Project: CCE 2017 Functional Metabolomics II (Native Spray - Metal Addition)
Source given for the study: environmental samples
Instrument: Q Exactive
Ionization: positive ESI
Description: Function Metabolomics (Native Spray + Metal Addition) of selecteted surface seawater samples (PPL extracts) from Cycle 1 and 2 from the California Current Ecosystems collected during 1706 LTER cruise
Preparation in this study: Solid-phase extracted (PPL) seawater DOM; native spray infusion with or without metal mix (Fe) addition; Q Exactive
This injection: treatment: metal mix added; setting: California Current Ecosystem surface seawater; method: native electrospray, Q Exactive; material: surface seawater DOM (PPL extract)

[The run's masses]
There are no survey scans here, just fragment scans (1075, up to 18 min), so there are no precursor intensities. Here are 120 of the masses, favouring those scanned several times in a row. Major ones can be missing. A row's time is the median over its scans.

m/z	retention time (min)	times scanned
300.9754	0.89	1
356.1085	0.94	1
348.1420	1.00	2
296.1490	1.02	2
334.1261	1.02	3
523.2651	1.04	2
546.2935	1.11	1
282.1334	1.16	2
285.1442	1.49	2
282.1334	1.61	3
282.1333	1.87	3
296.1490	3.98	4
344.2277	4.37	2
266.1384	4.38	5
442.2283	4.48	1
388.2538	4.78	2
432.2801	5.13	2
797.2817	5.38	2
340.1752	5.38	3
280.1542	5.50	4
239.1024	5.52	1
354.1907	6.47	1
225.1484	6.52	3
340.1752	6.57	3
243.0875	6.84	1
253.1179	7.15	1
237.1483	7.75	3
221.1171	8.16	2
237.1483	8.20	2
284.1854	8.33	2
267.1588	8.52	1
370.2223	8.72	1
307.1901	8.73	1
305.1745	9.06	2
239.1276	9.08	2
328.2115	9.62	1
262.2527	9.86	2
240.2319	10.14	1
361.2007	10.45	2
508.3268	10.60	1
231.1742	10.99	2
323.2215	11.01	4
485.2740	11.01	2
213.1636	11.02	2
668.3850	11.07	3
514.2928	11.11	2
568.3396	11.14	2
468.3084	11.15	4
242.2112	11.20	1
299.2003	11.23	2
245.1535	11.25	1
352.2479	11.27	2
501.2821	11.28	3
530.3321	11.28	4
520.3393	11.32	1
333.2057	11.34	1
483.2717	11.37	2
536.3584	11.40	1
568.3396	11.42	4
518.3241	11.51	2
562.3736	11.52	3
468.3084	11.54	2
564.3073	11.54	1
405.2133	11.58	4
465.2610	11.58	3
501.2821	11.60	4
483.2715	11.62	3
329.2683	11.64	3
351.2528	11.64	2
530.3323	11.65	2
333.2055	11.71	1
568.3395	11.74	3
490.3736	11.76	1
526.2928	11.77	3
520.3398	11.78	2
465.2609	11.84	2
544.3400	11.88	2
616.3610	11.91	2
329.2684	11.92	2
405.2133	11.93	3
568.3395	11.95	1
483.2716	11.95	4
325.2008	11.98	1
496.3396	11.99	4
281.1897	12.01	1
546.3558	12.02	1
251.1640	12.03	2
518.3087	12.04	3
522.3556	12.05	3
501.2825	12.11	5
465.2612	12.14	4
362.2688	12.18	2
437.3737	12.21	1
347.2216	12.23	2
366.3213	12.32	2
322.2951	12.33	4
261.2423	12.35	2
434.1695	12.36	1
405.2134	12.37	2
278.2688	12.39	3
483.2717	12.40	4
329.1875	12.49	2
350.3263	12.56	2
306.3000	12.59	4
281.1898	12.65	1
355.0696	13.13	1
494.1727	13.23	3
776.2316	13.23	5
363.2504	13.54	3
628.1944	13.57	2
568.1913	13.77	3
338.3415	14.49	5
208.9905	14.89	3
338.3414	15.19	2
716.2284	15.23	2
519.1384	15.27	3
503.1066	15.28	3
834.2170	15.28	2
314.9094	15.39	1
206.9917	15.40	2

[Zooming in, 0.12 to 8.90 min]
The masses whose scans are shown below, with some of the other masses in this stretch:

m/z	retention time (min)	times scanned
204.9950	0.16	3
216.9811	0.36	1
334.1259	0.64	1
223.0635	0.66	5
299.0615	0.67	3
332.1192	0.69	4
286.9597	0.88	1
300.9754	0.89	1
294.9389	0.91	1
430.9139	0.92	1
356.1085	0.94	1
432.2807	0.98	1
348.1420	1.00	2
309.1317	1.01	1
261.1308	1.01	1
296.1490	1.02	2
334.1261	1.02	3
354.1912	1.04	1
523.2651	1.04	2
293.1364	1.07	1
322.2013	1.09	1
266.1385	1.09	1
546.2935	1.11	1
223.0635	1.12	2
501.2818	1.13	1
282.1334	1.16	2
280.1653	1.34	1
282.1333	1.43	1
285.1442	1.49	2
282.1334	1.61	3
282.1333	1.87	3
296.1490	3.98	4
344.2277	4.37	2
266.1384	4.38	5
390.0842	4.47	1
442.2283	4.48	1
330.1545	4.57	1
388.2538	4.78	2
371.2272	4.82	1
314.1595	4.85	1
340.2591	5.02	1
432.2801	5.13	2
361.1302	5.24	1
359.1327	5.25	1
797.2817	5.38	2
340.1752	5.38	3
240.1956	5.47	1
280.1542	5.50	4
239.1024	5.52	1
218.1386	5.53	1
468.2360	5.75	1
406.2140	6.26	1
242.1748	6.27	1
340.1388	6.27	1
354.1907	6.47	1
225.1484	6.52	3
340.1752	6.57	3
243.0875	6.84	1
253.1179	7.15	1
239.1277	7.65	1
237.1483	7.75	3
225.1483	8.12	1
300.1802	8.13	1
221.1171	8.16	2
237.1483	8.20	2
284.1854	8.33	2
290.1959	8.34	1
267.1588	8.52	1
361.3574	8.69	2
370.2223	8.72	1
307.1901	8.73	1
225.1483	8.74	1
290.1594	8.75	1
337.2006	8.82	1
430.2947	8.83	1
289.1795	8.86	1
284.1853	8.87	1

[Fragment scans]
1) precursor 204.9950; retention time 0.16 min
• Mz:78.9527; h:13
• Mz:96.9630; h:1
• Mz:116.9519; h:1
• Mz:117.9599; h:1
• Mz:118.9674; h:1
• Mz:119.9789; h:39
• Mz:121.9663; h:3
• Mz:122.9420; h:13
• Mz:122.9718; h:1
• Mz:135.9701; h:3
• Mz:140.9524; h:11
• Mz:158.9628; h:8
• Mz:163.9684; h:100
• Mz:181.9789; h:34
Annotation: Reads as inorganic or metal-containing ion.

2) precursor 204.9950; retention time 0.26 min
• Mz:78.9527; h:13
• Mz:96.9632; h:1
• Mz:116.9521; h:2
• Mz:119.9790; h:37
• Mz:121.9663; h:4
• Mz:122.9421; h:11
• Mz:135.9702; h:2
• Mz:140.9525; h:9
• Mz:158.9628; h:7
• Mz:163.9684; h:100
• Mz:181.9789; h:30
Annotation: Reads as inorganic or metal-containing ion.

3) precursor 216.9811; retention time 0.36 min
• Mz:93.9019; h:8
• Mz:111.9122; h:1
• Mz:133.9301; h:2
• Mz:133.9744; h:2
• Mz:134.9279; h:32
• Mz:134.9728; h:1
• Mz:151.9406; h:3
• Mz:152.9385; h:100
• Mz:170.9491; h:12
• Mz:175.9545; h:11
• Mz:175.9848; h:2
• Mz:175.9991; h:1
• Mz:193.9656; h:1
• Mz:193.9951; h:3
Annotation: Reads as inorganic or metal-containing ion.

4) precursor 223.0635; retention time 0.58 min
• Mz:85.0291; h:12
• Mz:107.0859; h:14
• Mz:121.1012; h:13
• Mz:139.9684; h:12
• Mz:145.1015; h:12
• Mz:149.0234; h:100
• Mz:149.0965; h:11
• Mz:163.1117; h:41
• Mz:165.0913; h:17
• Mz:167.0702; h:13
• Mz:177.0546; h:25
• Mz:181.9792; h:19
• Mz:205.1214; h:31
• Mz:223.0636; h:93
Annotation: Low-mass fragments fit 107.0859 C8H11+, 85.0291 C4H5O2+.

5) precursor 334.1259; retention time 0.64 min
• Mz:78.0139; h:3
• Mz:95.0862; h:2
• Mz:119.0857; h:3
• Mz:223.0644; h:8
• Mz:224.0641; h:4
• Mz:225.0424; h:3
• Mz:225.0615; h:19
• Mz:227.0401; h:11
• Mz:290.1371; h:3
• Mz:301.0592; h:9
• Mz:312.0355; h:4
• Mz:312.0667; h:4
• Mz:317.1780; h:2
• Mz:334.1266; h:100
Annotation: Tentatively Domoic acid, CC(=CC=CC(C)C(=O)O)C1CNC(C(=O)O)C1CC(=O)O or a related isomer (C15H21NO6, [M+Na]+). Class: Carboxylic acids and derivatives.
Possible structures for C15H21NO6 [M+Na]+ (probability): 0.42 Domoic acid, CC(=CC=CC(C)C(=O)O)C1CNC(C(=O)O)C1CC(=O)O; 0.04 Isodomoic acid G, CC(C=CCC(C)C(=O)O)=C1CNC(C(=O)O)C1CC(=O)O; 0.54 other
Annotated peaks: 334.1266 C15H21NNaO6+ (precursor); 290.1371 C14H21NNaO4+ (CO2 lost); 119.0857 C9H11+; 95.0862 C7H11+

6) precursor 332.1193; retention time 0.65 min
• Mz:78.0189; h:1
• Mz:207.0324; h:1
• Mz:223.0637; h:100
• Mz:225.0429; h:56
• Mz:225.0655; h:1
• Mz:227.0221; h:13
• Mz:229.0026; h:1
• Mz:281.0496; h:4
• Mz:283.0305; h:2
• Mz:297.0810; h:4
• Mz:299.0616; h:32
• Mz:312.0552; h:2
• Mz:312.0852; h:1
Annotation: Reads as siloxane background ion.

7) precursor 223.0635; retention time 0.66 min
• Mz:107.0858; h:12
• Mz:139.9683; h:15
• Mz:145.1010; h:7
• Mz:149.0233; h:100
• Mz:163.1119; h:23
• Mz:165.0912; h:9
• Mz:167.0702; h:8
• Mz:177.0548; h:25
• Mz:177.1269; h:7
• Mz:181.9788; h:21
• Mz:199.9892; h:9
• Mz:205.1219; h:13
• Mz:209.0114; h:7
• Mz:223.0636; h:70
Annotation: Low-mass fragments fit 107.0858 C8H11+.

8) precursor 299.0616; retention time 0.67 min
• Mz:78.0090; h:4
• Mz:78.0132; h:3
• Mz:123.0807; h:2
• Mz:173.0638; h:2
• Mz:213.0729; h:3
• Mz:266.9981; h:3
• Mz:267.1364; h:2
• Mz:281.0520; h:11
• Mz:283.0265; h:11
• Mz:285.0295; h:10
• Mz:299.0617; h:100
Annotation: Mass differences fit H2O to 281.0520.

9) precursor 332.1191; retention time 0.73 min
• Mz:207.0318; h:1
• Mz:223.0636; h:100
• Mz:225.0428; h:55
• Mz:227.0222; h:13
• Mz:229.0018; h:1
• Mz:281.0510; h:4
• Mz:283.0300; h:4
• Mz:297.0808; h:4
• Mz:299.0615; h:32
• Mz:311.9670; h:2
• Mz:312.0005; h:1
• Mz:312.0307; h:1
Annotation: Reads as siloxane background ion.

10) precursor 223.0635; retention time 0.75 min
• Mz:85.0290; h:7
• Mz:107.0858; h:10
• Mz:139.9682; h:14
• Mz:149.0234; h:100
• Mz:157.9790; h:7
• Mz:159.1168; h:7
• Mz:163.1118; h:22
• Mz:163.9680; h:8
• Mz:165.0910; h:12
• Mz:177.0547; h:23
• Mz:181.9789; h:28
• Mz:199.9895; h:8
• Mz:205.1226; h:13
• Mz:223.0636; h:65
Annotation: Low-mass fragments fit 107.0858 C8H11+, 85.0290 C4H5O2+.

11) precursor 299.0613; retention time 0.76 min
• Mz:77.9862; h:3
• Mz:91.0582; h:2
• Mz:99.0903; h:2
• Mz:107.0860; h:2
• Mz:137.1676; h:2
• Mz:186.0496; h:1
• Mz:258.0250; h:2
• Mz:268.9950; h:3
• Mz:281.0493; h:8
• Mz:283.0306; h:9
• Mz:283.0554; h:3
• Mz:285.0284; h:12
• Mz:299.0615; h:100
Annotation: Reads as metal adduct ion.

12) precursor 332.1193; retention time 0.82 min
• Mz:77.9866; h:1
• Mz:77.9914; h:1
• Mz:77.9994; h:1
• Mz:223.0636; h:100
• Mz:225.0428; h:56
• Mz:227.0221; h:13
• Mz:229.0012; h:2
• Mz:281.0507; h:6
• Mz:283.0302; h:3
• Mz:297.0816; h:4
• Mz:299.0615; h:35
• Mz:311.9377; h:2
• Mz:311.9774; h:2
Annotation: Reads as siloxane background ion.

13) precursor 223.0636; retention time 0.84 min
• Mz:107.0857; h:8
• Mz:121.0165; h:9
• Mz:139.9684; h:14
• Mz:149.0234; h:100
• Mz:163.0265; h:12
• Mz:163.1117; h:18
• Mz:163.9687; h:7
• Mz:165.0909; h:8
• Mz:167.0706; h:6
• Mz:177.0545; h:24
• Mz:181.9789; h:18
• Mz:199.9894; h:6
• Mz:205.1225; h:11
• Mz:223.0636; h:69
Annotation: Low-mass fragments fit 107.0857 C8H11+.

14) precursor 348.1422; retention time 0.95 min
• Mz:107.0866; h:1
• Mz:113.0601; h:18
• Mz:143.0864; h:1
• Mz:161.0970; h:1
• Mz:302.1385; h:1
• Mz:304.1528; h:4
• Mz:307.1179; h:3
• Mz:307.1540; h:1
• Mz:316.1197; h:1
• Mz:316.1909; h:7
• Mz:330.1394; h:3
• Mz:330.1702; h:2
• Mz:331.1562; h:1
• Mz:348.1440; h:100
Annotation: C16H23NNaO6+; most likely C16H23NO6 as [M+Na]+. No structure assigned.
Annotated peaks: 348.1440 C16H23NNaO6+ (precursor); 307.1179 C16H19O6+; 304.1528 C15H23NNaO4+ (CO2 lost); 161.0970 C11H13O+; 143.0864 C11H11+; 113.0601 C6H9O2+; 107.0866 C8H11+

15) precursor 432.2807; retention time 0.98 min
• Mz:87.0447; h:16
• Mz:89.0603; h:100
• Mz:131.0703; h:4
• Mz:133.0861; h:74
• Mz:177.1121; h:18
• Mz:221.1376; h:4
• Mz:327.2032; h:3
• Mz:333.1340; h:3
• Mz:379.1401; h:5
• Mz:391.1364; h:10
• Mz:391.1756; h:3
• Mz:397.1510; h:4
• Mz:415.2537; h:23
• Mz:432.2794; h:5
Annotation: [M+NH4]+ of C18H38O10, probably Nonaethylene glycol, OCCOCCOCCOCCOCCOCCOCCOCCOCCO. Class: Organooxygen compounds.
Possible structures for C18H38O10 [M+NH4]+ (probability): 0.86 Nonaethylene glycol, OCCOCCOCCOCCOCCOCCOCCOCCOCCO; 0.14 other
Annotated peaks: 432.2794 C18H42NO10+ (precursor); 415.2537 C18H39O10+ (NH3 lost); 177.1121 C8H17O4+; 133.0861 C6H13O3+; 89.0603 C4H9O2+; 87.0447 C4H7O2+

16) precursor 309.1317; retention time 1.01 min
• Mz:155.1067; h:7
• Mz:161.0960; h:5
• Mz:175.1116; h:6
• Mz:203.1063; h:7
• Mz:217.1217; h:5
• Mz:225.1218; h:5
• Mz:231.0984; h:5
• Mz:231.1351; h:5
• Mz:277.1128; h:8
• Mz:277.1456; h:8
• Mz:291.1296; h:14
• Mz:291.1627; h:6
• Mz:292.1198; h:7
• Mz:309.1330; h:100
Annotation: Best ion formula, uncertain: C14H22NaO6+. This ion alone may not settle the call.
Annotated peaks: 309.1330 C14H22NaO6+ (precursor); 203.1063 C13H15O2+; 175.1116 C12H15O+; 161.0960 C11H13O+; 155.1067 C9H15O2+

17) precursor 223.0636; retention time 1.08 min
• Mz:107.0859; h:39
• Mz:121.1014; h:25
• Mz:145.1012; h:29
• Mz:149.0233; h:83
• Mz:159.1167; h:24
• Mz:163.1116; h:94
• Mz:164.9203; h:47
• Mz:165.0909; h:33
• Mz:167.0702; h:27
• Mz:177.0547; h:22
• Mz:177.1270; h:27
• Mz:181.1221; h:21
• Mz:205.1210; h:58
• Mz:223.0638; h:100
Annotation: Low-mass fragments fit 107.0859 C8H11+.

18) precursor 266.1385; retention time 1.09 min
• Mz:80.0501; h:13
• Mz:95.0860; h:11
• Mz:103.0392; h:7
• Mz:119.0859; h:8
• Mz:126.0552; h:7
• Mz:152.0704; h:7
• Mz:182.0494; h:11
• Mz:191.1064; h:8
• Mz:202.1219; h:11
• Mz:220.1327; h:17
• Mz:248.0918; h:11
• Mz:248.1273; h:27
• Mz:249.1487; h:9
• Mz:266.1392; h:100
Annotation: Best ion formula, uncertain: C14H20NO4+. This spectrum alone may not be enough to confirm it.
Annotated peaks: 266.1392 C14H20NO4+ (precursor); 191.1064 C12H15O2+ (C2H5NO2 lost); 152.0704 C8H10NO2+; 126.0552 C6H8NO2+; 119.0859 C9H11+; 103.0392 C4H7O3+; 95.0860 C7H11+; 80.0501 C5H6N+

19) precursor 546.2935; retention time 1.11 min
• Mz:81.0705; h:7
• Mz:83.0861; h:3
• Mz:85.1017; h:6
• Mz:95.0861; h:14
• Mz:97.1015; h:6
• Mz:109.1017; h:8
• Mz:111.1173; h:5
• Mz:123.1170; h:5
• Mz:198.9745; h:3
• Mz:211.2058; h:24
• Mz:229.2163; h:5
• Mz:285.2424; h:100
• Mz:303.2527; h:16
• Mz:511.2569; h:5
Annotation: A weak lead: SQMG 14:0, C23H44O11S, [M+NH4]+.
Annotated peaks: 511.2569 C23H43O10S+ (H2O + NH3 lost); 303.2527 C17H35O4+; 285.2424 C17H33O3+; 229.2163 C14H29O2+; 211.2058 C14H27O+; 123.1170 C9H15+; 111.1173 C8H15+; 109.1017 C8H13+; 97.1015 C7H13+; 95.0861 C7H11+; 85.1017 C6H13+; 81.0705 C6H9+

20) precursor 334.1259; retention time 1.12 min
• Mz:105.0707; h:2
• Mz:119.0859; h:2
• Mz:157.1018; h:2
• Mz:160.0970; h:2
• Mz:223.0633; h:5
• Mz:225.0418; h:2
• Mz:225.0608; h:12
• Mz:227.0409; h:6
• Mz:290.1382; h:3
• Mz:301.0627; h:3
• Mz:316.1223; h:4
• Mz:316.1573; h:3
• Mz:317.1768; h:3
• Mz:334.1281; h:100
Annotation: C15H21NNaO6+; most likely C15H21NO6 as [M+Na]+. No structure assigned.
Possible structures for C15H21NO6 [M+Na]+ (probability): 0.27 Domoic acid, CC(=CC=CC(C)C(=O)O)C1CNC(C(=O)O)C1CC(=O)O; 0.73 other
Annotated peaks: 334.1281 C15H21NNaO6+ (precursor); 290.1382 C14H21NNaO4+ (CO2 lost); 160.0970 C7H14NO3+; 157.1018 C12H13+; 119.0859 C9H11+; 105.0707 C8H9+

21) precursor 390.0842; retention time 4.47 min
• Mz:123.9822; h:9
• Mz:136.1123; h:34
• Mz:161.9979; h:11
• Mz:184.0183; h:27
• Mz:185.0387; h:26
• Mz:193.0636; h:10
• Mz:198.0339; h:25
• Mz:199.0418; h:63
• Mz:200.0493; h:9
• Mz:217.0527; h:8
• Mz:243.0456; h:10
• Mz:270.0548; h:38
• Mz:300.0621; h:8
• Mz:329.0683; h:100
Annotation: Low-mass fragments fit 136.1123 C9H14N+.

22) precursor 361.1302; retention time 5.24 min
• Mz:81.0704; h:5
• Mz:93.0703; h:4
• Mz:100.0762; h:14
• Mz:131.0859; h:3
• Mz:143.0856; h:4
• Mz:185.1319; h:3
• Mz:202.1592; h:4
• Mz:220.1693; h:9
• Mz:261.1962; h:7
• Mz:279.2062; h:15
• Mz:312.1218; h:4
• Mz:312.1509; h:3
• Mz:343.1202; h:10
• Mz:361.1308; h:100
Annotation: Mass differences fit H2O to 343.1202. Low-mass fragments fit 143.0856 C11H11+, 131.0859 C10H11+, 100.0762 C5H10NO+, 93.0703 C7H9+, 81.0704 C6H9+.

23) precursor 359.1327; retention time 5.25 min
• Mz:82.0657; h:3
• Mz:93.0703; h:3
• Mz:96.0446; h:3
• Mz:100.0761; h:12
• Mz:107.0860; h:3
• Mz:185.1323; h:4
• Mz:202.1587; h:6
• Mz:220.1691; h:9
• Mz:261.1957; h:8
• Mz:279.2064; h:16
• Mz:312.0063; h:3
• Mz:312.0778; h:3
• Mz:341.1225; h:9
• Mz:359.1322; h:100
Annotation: Mass differences fit H2O to 341.1225. Low-mass fragments fit 107.0860 C8H11+, 100.0761 C5H10NO+, 96.0446 C5H6NO+, 93.0703 C7H9+, 82.0657 C5H8N+.

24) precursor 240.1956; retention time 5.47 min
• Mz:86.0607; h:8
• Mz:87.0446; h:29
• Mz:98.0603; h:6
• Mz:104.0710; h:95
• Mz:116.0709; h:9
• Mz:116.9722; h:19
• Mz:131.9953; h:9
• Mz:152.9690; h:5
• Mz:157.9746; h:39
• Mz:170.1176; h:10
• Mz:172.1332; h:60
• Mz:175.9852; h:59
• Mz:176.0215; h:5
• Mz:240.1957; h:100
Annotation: Best ion formula, uncertain: C14H26NO2+. This spectrum alone may not be enough to confirm it.
Annotated peaks: 240.1957 C14H26NO2+ (precursor); 172.1332 C9H18NO2+ (C5H8 lost); 170.1176 C9H16NO2+ (C5H10 lost); 116.0709 C5H10NO2+; 104.0710 C4H10NO2+; 98.0603 C5H8NO+; 87.0446 C4H7O2+; 86.0607 C4H8NO+

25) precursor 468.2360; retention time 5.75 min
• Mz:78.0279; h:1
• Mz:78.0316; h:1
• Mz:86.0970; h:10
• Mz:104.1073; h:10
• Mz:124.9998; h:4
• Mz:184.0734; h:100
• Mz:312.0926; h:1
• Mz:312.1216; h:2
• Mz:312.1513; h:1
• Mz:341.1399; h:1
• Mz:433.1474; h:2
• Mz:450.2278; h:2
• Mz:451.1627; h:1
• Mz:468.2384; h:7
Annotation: A weak lead: LPC 12:2;O2, C20H38NO9P, [M+H]+.
Annotated peaks: 468.2384 C20H39NO9P+ (precursor); 184.0734 C5H15NO4P+; 124.9998 C2H6O4P+; 104.1073 C5H14NO+; 86.0970 C5H12N+

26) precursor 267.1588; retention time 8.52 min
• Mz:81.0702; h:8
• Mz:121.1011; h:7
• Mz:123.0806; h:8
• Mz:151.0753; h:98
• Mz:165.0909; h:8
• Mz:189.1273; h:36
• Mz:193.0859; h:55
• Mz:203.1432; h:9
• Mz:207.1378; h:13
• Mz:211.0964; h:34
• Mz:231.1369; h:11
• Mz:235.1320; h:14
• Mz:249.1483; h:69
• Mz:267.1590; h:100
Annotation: C15H23O4+; most likely C15H22O4 as [M+H]+. No structure assigned.
Annotated peaks: 267.1590 C15H23O4+ (precursor); 249.1483 C15H21O3+ (H2O lost); 211.0964 C11H15O4+ (C4H8 lost); 207.1378 C13H19O2+ (C2H4O2 lost); 203.1432 C14H19O+ (CH2O2 + H2O lost); 193.0859 C11H13O3+ (C4H10O lost); 189.1273 C13H17O+ (C2H6O3 lost); 165.0909 C10H13O2+; 151.0753 C9H11O2+; 123.0806 C8H11O+; 81.0702 C6H9+

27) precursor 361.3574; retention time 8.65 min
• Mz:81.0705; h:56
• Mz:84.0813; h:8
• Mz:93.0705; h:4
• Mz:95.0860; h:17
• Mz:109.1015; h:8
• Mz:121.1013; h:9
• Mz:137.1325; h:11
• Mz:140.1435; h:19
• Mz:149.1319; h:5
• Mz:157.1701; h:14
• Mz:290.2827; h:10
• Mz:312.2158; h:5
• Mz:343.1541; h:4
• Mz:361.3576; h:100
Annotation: C24H45N2+; most likely C24H44N2 as [M+H]+. No structure assigned.
Possible structures for C24H44N2 [M+H]+ (probability): 0.21 CC(C)=CCCC(C)=CCCC(C)=CCN(CC=C(C)C)CCCCN (in silico); 0.79 other
Annotated peaks: 361.3576 C24H45N2+ (precursor); 157.1701 C9H21N2+; 149.1319 C11H17+; 140.1435 C9H18N+; 137.1325 C10H17+; 109.1015 C8H13+; 95.0860 C7H11+; 93.0705 C7H9+; 84.0813 C5H10N+; 81.0705 C6H9+

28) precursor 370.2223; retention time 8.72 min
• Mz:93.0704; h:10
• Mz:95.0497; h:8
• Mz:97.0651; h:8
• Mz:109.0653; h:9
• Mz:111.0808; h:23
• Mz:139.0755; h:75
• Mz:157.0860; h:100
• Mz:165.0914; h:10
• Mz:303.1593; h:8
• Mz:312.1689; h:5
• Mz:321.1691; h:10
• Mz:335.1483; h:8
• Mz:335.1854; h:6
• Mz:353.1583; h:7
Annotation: C19H32NO6+; most likely C19H28O6 as [M+NH4]+. No structure assigned.
Annotated peaks: 335.1854 C19H27O5+ (H2O + NH3 lost); 303.1593 C18H23O4+; 165.0914 C10H13O2+; 157.0860 C8H13O3+; 139.0755 C8H11O2+; 111.0808 C7H11O+; 109.0653 C7H9O+; 97.0651 C6H9O+; 95.0497 C6H7O+; 93.0704 C7H9+

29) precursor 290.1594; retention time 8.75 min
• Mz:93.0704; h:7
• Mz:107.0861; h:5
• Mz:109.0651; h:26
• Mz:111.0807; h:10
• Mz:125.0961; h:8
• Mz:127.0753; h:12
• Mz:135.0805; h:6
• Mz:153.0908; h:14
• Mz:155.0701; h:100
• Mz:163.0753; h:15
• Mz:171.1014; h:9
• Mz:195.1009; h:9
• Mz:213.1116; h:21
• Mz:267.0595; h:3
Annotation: C13H24NO6+; most likely C13H20O6 as [M+NH4]+. No structure assigned.
Annotated peaks: 171.1014 C9H15O3+; 163.0753 C10H11O2+; 155.0701 C8H11O3+; 153.0908 C9H13O2+; 135.0805 C9H11O+; 127.0753 C7H11O2+; 125.0961 C8H13O+; 111.0807 C7H11O+; 109.0651 C7H9O+; 107.0861 C8H11+; 93.0704 C7H9+

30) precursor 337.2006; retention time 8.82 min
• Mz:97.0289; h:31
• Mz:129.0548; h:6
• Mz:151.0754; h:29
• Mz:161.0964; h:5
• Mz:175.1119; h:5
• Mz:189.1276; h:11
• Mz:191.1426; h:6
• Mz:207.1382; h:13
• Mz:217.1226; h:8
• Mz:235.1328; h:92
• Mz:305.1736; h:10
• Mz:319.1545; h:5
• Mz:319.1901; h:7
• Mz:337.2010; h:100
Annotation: Ion formula C19H29O5+; adduct and structure open.
Annotated peaks: 337.2010 C19H29O5+ (precursor); 319.1901 C19H27O4+ (H2O lost); 235.1328 C14H19O3+; 217.1226 C14H17O2+; 207.1382 C13H19O2+; 189.1276 C13H17O+; 175.1119 C12H15O+; 161.0964 C11H13O+; 151.0754 C9H11O2+; 129.0548 C6H9O3+; 97.0289 C5H5O2+

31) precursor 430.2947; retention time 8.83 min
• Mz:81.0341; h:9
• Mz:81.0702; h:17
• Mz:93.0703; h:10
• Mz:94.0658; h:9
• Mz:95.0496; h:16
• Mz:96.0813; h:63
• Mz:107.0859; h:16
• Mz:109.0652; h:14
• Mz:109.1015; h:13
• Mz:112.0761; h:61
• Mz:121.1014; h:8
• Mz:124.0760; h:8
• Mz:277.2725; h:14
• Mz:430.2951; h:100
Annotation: Ion formula C26H40NO4+; adduct and structure open.
Annotated peaks: 430.2951 C26H40NO4+ (precursor); 124.0760 C7H10NO+; 112.0761 C6H10NO+; 109.1015 C8H13+; 109.0652 C7H9O+; 107.0859 C8H11+; 96.0813 C6H10N+; 95.0496 C6H7O+; 94.0658 C6H8N+; 93.0703 C7H9+; 81.0702 C6H9+; 81.0341 C5H5O+

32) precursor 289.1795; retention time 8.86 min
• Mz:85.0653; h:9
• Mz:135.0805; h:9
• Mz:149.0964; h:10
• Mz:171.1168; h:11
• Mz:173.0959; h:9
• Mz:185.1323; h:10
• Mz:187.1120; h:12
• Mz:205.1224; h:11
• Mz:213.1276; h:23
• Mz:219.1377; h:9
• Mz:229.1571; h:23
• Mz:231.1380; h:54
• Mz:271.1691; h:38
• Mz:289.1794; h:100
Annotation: Ion formula C18H25O3+; adduct and structure open.
Annotated peaks: 289.1794 C18H25O3+ (precursor); 271.1691 C18H23O2+ (H2O lost); 231.1380 C15H19O2+ (C3H6O lost); 219.1377 C14H19O2+ (C4H6O lost); 213.1276 C15H17O+ (C3H8O2 lost); 205.1224 C13H17O2+ (C5H8O lost); 187.1120 C13H15O+; 185.1323 C14H17+; 173.0959 C12H13O+; 171.1168 C13H15+; 149.0964 C10H13O+; 135.0805 C9H11O+; 85.0653 C5H9O+

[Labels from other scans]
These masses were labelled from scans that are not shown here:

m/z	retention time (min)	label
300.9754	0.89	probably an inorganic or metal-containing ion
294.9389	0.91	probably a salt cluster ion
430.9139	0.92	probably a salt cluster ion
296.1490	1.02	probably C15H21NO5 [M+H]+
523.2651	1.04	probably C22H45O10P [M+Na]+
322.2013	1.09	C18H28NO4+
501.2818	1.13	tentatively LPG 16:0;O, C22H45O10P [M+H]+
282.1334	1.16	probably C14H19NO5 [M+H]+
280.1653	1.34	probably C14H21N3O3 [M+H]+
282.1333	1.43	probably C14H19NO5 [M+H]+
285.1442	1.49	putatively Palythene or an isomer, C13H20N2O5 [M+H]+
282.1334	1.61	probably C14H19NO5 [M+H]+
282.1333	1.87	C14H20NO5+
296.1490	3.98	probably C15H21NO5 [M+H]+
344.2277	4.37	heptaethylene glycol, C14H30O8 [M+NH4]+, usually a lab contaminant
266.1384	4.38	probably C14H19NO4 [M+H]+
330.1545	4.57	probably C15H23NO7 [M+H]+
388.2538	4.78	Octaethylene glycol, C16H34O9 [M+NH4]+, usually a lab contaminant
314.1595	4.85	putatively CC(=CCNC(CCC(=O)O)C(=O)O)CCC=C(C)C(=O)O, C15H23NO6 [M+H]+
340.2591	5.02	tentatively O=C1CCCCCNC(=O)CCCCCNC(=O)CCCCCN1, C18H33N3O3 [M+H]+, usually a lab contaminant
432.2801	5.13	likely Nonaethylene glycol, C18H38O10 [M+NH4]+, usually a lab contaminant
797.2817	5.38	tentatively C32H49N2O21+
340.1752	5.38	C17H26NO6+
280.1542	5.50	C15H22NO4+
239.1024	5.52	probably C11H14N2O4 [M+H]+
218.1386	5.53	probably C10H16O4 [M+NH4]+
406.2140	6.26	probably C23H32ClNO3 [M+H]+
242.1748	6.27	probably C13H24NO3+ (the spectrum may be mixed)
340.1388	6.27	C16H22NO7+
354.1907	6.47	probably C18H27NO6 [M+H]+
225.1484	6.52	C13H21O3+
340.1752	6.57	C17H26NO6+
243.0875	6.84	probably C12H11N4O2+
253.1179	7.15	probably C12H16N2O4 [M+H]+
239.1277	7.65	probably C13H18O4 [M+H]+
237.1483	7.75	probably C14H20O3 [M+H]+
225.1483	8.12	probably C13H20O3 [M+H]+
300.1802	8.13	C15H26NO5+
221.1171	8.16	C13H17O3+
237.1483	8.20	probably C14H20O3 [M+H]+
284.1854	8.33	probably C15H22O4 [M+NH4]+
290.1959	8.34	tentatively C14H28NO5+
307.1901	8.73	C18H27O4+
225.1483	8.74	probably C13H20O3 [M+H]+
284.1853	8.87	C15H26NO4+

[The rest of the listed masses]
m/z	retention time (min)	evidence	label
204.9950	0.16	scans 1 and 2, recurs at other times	probably an inorganic or metal-containing ion (perhaps background, or a peak's tail)
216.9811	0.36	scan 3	probably an inorganic or metal-containing ion
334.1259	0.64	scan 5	tentatively Domoic acid or an isomer, C15H21NO6 [M+Na]+
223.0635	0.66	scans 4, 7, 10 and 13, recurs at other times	unassigned (perhaps background, or a peak's tail)
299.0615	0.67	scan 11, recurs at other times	probably a metal adduct ion (perhaps background, or a peak's tail)
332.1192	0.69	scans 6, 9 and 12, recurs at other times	probably a siloxane background ion (perhaps background, or a peak's tail)
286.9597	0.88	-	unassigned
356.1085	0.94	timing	probably [M+2Na-H]+ of the molecule that gives 334.1261 (C15H21NO6)
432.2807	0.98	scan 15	likely Nonaethylene glycol, C18H38O10 [M+NH4]+, usually a lab contaminant
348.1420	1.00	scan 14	probably C16H23NO6 [M+Na]+
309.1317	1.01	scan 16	tentatively C14H22NaO6+
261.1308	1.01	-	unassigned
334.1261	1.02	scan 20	probably C15H21NO6 [M+Na]+
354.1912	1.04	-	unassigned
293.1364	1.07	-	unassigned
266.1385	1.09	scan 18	tentatively C14H20NO4+
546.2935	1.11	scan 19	tentatively SQMG 14:0, C23H44O11S [M+NH4]+
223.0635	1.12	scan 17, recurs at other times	unassigned (perhaps background, or a peak's tail)
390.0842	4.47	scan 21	unassigned
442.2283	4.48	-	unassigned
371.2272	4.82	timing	probably [M+H]+ of the molecule that gives 388.2538 (Octaethylene glycol), usually a lab contaminant
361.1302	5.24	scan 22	unassigned
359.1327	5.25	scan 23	unassigned
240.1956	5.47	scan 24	tentatively C14H26NO2+
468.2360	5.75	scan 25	tentatively LPC 12:2;O2, C20H38NO9P [M+H]+
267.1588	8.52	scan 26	probably C15H22O4 [M+H]+
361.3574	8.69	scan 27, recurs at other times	probably C24H44N2 [M+H]+ (perhaps background, or a peak's tail)
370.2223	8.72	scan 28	probably C19H28O6 [M+NH4]+
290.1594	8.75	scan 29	probably C13H20O6 [M+NH4]+
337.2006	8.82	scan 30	C19H29O5+
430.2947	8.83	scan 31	C26H40NO4+
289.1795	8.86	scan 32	C18H25O3+

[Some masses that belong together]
- At 1.02 min, 2 masses probably come from one molecule, C15H21NO6: 334.1261 [M+Na]+ and 356.1085 [M+2Na-H]+.
- At 4.78 min, 2 masses probably come from one molecule, Octaethylene glycol (C16H34O9), usually a lab contaminant: 388.2538 [M+NH4]+ and 371.2272 [M+H]+.